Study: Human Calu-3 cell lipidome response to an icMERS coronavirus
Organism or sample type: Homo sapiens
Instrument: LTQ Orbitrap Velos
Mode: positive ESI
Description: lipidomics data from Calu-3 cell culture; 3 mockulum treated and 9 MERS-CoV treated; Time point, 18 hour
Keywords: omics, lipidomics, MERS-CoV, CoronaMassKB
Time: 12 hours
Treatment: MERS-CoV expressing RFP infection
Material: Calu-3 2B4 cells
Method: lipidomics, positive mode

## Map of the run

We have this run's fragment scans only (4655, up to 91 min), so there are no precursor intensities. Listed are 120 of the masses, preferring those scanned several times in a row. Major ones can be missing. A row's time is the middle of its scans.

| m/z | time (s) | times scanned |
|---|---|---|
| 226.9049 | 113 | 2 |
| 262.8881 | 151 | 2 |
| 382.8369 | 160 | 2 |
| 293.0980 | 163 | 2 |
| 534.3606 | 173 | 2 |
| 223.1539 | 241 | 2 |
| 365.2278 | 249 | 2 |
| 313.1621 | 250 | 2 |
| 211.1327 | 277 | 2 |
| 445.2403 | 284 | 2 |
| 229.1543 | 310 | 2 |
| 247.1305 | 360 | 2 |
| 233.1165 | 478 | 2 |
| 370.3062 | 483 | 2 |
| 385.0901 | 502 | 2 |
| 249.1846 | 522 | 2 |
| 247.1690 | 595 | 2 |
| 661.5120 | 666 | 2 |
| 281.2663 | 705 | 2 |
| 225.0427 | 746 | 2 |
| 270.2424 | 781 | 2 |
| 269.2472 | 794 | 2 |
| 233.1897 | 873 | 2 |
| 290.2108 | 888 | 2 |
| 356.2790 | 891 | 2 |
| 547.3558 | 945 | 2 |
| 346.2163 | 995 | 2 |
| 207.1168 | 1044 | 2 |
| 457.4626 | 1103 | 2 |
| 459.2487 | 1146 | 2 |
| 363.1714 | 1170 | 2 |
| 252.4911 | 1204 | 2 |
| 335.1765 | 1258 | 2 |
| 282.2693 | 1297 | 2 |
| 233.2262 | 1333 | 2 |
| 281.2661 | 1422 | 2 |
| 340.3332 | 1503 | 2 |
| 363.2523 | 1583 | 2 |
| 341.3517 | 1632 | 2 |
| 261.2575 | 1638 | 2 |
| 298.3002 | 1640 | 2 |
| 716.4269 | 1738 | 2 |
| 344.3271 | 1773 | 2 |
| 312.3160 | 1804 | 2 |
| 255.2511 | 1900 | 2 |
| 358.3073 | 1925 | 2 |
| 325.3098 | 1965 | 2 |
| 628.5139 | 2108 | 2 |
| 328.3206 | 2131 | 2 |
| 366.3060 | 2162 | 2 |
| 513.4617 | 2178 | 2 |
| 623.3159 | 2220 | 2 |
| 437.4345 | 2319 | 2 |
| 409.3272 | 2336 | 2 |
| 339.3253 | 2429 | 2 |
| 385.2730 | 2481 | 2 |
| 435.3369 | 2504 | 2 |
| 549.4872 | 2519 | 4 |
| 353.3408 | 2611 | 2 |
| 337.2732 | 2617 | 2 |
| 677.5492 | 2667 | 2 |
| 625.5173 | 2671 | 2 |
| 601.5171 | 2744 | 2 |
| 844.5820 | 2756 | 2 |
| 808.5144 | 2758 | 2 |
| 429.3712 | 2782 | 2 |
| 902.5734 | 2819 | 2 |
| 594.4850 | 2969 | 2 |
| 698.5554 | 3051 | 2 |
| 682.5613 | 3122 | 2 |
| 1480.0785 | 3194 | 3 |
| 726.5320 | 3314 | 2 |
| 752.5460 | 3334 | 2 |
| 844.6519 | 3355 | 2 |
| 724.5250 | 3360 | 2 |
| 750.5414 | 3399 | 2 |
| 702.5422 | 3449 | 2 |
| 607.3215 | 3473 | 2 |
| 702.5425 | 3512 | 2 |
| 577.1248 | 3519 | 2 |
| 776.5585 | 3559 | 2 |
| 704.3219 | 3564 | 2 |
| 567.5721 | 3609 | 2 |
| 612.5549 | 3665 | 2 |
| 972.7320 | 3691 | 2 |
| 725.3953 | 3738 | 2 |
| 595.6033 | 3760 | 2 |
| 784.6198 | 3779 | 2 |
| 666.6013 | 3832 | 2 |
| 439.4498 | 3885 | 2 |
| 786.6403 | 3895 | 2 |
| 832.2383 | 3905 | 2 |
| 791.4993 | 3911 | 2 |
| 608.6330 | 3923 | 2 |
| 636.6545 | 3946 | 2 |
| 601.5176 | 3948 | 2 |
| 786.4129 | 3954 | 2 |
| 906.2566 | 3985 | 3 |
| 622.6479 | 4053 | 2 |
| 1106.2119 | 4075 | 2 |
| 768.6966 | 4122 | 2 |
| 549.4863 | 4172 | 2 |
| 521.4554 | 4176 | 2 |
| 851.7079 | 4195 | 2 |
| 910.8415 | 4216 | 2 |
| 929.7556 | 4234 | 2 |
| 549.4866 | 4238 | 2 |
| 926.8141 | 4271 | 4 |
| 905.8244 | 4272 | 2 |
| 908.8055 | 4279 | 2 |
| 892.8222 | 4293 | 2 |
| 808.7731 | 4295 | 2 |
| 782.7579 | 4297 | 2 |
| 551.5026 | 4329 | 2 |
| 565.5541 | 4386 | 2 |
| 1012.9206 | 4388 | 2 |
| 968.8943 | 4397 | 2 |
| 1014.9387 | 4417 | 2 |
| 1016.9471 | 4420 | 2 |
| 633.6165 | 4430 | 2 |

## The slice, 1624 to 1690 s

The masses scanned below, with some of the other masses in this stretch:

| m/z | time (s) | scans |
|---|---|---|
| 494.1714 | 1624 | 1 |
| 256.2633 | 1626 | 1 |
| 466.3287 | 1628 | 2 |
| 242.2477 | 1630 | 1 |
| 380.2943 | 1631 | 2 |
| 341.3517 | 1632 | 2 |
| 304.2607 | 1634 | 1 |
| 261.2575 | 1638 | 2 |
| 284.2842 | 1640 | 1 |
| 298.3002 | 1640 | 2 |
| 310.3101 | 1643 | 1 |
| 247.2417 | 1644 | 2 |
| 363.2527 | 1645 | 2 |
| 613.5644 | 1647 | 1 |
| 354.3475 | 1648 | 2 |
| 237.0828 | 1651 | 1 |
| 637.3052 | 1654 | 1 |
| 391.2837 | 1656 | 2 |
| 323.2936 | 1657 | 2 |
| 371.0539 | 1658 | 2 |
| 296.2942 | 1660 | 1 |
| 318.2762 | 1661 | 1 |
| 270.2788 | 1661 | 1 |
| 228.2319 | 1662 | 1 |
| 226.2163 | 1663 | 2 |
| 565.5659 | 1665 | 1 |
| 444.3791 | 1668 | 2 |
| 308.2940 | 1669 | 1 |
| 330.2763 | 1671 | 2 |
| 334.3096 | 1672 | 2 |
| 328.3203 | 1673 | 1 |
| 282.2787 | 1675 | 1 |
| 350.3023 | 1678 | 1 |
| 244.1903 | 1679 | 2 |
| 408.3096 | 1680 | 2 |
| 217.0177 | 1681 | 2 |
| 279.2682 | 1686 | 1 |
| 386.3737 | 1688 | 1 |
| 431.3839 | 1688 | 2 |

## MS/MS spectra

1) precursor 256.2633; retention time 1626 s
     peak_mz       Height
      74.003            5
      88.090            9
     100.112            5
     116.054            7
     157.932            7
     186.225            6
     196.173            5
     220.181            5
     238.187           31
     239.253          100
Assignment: Best ion formula, uncertain: C16H34NO+. A better scan would help confirm this. Much of the strong signal is not assigned to this ion.

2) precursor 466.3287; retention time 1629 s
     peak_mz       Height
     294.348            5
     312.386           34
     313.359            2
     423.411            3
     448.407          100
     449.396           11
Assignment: The ion is C23H49NO6P+. A better scan would help confirm this. Much of the strong signal is not assigned to this ion.

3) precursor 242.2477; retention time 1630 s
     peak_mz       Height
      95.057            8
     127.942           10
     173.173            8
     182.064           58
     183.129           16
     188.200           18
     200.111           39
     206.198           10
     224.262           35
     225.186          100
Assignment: The ion is C15H32NO+. A better scan would help confirm this. Much of the strong signal is not assigned to this ion.

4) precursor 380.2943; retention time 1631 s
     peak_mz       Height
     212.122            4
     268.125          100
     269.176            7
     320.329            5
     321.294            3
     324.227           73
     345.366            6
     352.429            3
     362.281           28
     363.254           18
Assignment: The ion is C26H38NO+. A better scan would help confirm this. Much of the strong signal is not assigned to this ion.

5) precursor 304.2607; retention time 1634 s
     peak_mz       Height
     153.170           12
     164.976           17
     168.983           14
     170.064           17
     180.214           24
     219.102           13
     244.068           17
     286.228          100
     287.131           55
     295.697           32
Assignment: The ion is C18H35NNaO+. This ion alone may not settle the call. Much of the strong signal is not assigned to this ion.

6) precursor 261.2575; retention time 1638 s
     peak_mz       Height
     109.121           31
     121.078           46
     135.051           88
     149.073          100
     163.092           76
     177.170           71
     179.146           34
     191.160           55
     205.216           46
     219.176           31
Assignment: The ion is C19H33+. A better scan would help confirm this. Much of the strong signal is not assigned to this ion.

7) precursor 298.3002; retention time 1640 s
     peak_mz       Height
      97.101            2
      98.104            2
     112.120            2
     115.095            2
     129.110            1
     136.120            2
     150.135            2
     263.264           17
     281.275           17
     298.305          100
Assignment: Losses from the precursor: NH3 to 281.275, H2O + NH3 to 263.264. Fragments with one fitting formula: 97.101 C7H13+. Formula: undetermined. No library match.

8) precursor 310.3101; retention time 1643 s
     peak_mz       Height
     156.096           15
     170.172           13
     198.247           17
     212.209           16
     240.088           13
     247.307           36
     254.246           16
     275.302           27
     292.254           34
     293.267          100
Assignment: Best ion formula, uncertain: C20H40NO+. A better scan would help confirm this. Much of the strong signal is not assigned to this ion.

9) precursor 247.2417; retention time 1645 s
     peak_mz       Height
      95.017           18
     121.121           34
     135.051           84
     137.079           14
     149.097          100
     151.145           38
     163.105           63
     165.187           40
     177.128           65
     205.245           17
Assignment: The ion is C18H31+. A better scan would help confirm this. Much of the strong signal is not assigned to this ion.

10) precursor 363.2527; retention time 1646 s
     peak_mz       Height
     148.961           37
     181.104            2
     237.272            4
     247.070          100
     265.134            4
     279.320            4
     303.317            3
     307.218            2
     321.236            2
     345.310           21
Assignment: The ion is C22H35O4+. A better scan would help confirm this. Much of the strong signal is not assigned to this ion.

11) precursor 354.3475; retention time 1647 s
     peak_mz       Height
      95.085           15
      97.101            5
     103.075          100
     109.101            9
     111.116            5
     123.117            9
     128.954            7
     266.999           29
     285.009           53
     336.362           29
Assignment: Fragments with one fitting formula: 123.117 C9H15+, 109.101 C8H13+, 103.075 C5H11O2+, 97.101 C7H13+, 95.085 C7H11+. Formula: undetermined. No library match.

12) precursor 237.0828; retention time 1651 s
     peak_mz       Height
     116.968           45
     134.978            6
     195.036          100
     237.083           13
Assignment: Likely inorganic or metal-containing ion.

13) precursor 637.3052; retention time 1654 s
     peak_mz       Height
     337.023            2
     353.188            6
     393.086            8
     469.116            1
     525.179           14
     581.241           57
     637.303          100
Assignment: Formula candidates: C33H51O8P2+, score 0.08. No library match.

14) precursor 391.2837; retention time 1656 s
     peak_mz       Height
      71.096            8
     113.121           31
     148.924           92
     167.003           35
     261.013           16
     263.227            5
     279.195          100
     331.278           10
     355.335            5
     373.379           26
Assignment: Best ion formula, uncertain: C24H39O4+. Much of the strong signal is not assigned to this ion.

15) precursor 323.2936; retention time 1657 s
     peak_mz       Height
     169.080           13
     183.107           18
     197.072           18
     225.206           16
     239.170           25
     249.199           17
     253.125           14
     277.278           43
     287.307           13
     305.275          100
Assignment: The ion is C21H39O2+. A better scan would help confirm this. Much of the strong signal is not assigned to this ion.

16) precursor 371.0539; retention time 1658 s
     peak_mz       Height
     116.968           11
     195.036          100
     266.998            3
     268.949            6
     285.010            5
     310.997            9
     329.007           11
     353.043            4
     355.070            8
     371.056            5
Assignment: Likely metal adduct ion. A better scan would help confirm this.

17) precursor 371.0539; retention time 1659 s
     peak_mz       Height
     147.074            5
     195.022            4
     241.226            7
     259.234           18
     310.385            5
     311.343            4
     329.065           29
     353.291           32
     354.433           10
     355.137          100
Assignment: Likely metal adduct ion. A better scan would help confirm this.

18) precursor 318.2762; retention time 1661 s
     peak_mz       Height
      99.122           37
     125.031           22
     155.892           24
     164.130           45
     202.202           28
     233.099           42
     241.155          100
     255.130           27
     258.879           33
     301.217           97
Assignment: The ion is C19H37NNaO+. This ion alone may not settle the call.

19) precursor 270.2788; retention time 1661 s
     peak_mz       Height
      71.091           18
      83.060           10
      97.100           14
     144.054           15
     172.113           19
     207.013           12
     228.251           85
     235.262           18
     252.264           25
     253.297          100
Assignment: Best ion formula, uncertain: C17H36NO+. Much of the strong signal is not assigned to this ion.

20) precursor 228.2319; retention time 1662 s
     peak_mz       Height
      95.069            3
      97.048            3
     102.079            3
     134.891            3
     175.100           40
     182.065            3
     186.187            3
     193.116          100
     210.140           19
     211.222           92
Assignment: Best ion formula, uncertain: C14H30NO+. A better scan would help confirm this. Much of the strong signal is not assigned to this ion.

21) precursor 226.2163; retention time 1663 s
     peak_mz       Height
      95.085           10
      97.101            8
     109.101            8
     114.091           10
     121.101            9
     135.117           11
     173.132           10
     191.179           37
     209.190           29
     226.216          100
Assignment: A weak lead: FA 14:1 amide, C14H27NO, [M+H]+.
Peak assignments: 95.085 C7H11+ (C7H17NO lost); 97.101 C7H13+ (C7H15NO lost); 109.101 C8H13+ (C6H15NO lost); 114.091 C6H12NO+ (C8H16 lost); 121.101 C9H13+; 191.179 C14H23+ (H2O + NH3 lost); 209.190 C14H25O+ (NH3 lost); 226.216 precursor

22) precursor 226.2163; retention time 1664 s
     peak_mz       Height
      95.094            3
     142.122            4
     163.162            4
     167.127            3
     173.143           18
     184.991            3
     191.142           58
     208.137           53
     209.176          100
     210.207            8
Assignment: The ion is C14H28NO+. A better scan would help confirm this. Much of the strong signal is not assigned to this ion.

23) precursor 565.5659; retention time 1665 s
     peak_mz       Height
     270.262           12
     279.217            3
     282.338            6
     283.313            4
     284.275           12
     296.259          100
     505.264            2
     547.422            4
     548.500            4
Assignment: Best ion formula, uncertain: C36H73N2O2+. A better scan would help confirm this.
Peak assignments: 296.259 C18H34NO2+

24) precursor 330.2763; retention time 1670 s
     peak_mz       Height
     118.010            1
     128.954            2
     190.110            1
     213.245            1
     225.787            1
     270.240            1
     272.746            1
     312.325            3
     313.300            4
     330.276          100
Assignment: The ion is C20H37NNaO+. This ion alone may not settle the call.

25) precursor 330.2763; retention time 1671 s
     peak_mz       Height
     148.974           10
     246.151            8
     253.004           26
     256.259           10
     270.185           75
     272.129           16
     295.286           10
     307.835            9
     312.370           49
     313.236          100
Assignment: The ion is C20H37NNaO+. This ion alone may not settle the call. Much of the strong signal is not assigned to this ion.

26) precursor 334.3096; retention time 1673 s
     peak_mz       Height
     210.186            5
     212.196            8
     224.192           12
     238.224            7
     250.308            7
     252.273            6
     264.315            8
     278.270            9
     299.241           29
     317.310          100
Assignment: Best ion formula, uncertain: C22H40NO+. A better scan would help confirm this.

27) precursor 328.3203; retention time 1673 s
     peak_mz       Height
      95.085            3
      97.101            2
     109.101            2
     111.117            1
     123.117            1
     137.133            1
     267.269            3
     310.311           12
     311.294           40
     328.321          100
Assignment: [M+H]+ of C20H41NO2; probably NAE 18:0, CCCCCCCCCCCCCCCCCC(=O)NCCO or a near isomer. Likely class: Organonitrogen compounds.
Peak assignments: 95.085 C7H11+; 97.101 C7H13+; 109.101 C8H13+; 267.269 C18H35O+ (C2H7NO lost); 310.311 C20H40NO+ (H2O lost); 311.294 C20H39O2+ (NH3 lost); 328.321 precursor

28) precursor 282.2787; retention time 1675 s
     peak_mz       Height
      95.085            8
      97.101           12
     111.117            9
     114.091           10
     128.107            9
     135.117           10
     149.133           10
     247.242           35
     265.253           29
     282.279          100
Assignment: A weak lead: FA 18:1 amide, C18H35NO, [M+H]+.
Peak assignments: 95.085 C7H11+ (C11H25NO lost); 97.101 C7H13+ (C11H23NO lost); 111.117 C8H15+ (C10H21NO lost); 114.091 C6H12NO+ (C12H24 lost); 128.107 C7H14NO+ (C11H22 lost); 135.117 C10H15+; 149.133 C11H17+; 247.242 C18H31+ (H2O + NH3 lost); 265.253 C18H33O+ (NH3 lost); 282.279 precursor

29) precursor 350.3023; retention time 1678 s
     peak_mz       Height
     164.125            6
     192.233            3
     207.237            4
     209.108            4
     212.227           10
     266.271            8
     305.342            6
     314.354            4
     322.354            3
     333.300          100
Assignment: [M+Na]+ of C20H41NO2; probably NAE 18:0, CCCCCCCCCCCCCCCCCC(=O)NCCO or a near isomer. This ion alone may not settle the call.

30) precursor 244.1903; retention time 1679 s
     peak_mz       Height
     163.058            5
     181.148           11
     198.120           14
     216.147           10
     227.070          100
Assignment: The ion is C13H26NO3+. A better scan would help confirm this. Much of the strong signal is not assigned to this ion.

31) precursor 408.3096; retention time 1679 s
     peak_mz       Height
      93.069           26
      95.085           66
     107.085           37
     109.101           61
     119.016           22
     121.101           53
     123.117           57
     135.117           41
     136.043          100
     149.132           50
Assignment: Best ion formula, uncertain: C24H42NO4+. A better scan would help confirm this.
Peak assignments: 93.069 C7H9+; 95.085 C7H11+; 107.085 C8H11+; 109.101 C8H13+; 121.101 C9H13+; 123.117 C9H15+; 135.117 C10H15+; 149.132 C11H17+

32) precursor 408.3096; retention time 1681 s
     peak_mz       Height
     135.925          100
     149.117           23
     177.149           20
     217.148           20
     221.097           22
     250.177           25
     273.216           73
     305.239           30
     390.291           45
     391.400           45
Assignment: Best ion formula, uncertain: C24H42NO4+. Much of the strong signal is not assigned to this ion.

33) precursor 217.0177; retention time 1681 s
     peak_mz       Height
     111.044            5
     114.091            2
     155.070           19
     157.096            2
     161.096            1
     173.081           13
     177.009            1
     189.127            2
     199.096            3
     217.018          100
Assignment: Fragments with one fitting formula: 111.044 C6H7O2+. Formula: undetermined. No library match.

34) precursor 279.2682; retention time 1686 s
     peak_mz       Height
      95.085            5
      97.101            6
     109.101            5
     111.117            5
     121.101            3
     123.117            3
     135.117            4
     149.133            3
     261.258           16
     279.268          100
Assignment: A weak lead: FA 19:1, C19H36O2, [M+H-H2O]+.
Peak assignments: 95.085 C7H11+ (C12H24O lost); 97.101 C7H13+ (C12H22O lost); 109.101 C8H13+ (C11H22O lost); 111.117 C8H15+ (C11H20O lost); 121.101 C9H13+ (C10H22O lost); 123.117 C9H15+ (C10H20O lost); 135.117 C10H15+ (C9H20O lost); 149.133 C11H17+ (C8H18O lost); 261.258 C19H33+ (H2O lost); 279.268 precursor

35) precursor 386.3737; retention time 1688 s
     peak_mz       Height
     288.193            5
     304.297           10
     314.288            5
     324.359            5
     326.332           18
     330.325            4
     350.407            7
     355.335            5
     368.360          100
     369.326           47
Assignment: The ion is C22H48N3O2+. A better scan would help confirm this.

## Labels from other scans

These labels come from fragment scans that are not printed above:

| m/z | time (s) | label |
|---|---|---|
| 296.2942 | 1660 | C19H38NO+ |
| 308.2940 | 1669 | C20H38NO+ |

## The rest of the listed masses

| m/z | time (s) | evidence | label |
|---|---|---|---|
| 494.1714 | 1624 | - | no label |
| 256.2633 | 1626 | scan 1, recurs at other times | tentatively C16H34NO+ (the spectrum may be mixed) (perhaps background, or a peak's tail) |
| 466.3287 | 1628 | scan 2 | probably C23H49NO6P+ (the spectrum may be mixed) |
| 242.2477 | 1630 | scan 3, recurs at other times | probably C15H32NO+ (the spectrum may be mixed) (perhaps background, or a peak's tail) |
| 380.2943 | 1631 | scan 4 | probably C26H38NO+ (the spectrum may be mixed) |
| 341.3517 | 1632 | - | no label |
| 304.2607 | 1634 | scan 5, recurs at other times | probably C18H35NNaO+ (the spectrum may be mixed) (perhaps background, or a peak's tail) |
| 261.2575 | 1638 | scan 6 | probably C19H33+ (the spectrum may be mixed) |
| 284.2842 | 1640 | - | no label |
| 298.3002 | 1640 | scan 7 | no label |
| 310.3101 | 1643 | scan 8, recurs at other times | tentatively C20H40NO+ (the spectrum may be mixed) (perhaps background, or a peak's tail) |
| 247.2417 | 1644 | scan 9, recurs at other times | probably C18H31+ (the spectrum may be mixed) (perhaps background, or a peak's tail) |
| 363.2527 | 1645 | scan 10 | probably C22H35O4+ (the spectrum may be mixed) |
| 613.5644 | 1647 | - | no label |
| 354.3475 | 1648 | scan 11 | no label |
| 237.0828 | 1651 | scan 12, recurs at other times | probably an inorganic or metal-containing ion (perhaps background, or a peak's tail) |
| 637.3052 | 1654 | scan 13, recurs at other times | no label (perhaps background, or a peak's tail) |
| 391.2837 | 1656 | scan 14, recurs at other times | tentatively C24H39O4+ (the spectrum may be mixed) (perhaps background, or a peak's tail) |
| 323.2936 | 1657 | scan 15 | probably C21H39O2+ (the spectrum may be mixed) |
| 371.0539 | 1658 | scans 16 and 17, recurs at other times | probably a metal adduct ion (perhaps background, or a peak's tail) |
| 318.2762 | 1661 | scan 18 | probably C19H37NNaO+ |
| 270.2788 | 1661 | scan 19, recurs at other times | tentatively C17H36NO+ (the spectrum may be mixed) (perhaps background, or a peak's tail) |
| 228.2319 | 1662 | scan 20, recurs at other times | tentatively C14H30NO+ (the spectrum may be mixed) (perhaps background, or a peak's tail) |
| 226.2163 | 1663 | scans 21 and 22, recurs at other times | tentatively FA 14:1 amide, C14H27NO [M+H]+ (perhaps background, or a peak's tail) |
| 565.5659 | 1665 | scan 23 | tentatively C36H73N2O2+ |
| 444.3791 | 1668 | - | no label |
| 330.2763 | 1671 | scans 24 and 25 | probably C20H37NNaO+ |
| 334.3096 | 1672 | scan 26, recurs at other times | tentatively C22H40NO+ (perhaps background, or a peak's tail) |
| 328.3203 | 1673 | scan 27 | likely NAE 18:0 or an isomer, C20H41NO2 [M+H]+ |
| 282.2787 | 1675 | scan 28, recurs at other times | tentatively FA 18:1 amide, C18H35NO [M+H]+, usually a lab contaminant (perhaps background, or a peak's tail) |
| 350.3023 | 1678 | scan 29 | likely NAE 18:0 or an isomer, C20H41NO2 [M+Na]+ |
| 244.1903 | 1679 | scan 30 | probably C13H26NO3+ (the spectrum may be mixed) |
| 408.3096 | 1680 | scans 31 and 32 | tentatively C24H42NO4+ |
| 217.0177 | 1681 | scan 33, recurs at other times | no label (perhaps background, or a peak's tail) |
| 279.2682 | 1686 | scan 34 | tentatively FA 19:1, C19H36O2 [M+H-H2O]+ |
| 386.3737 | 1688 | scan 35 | probably C22H48N3O2+ |
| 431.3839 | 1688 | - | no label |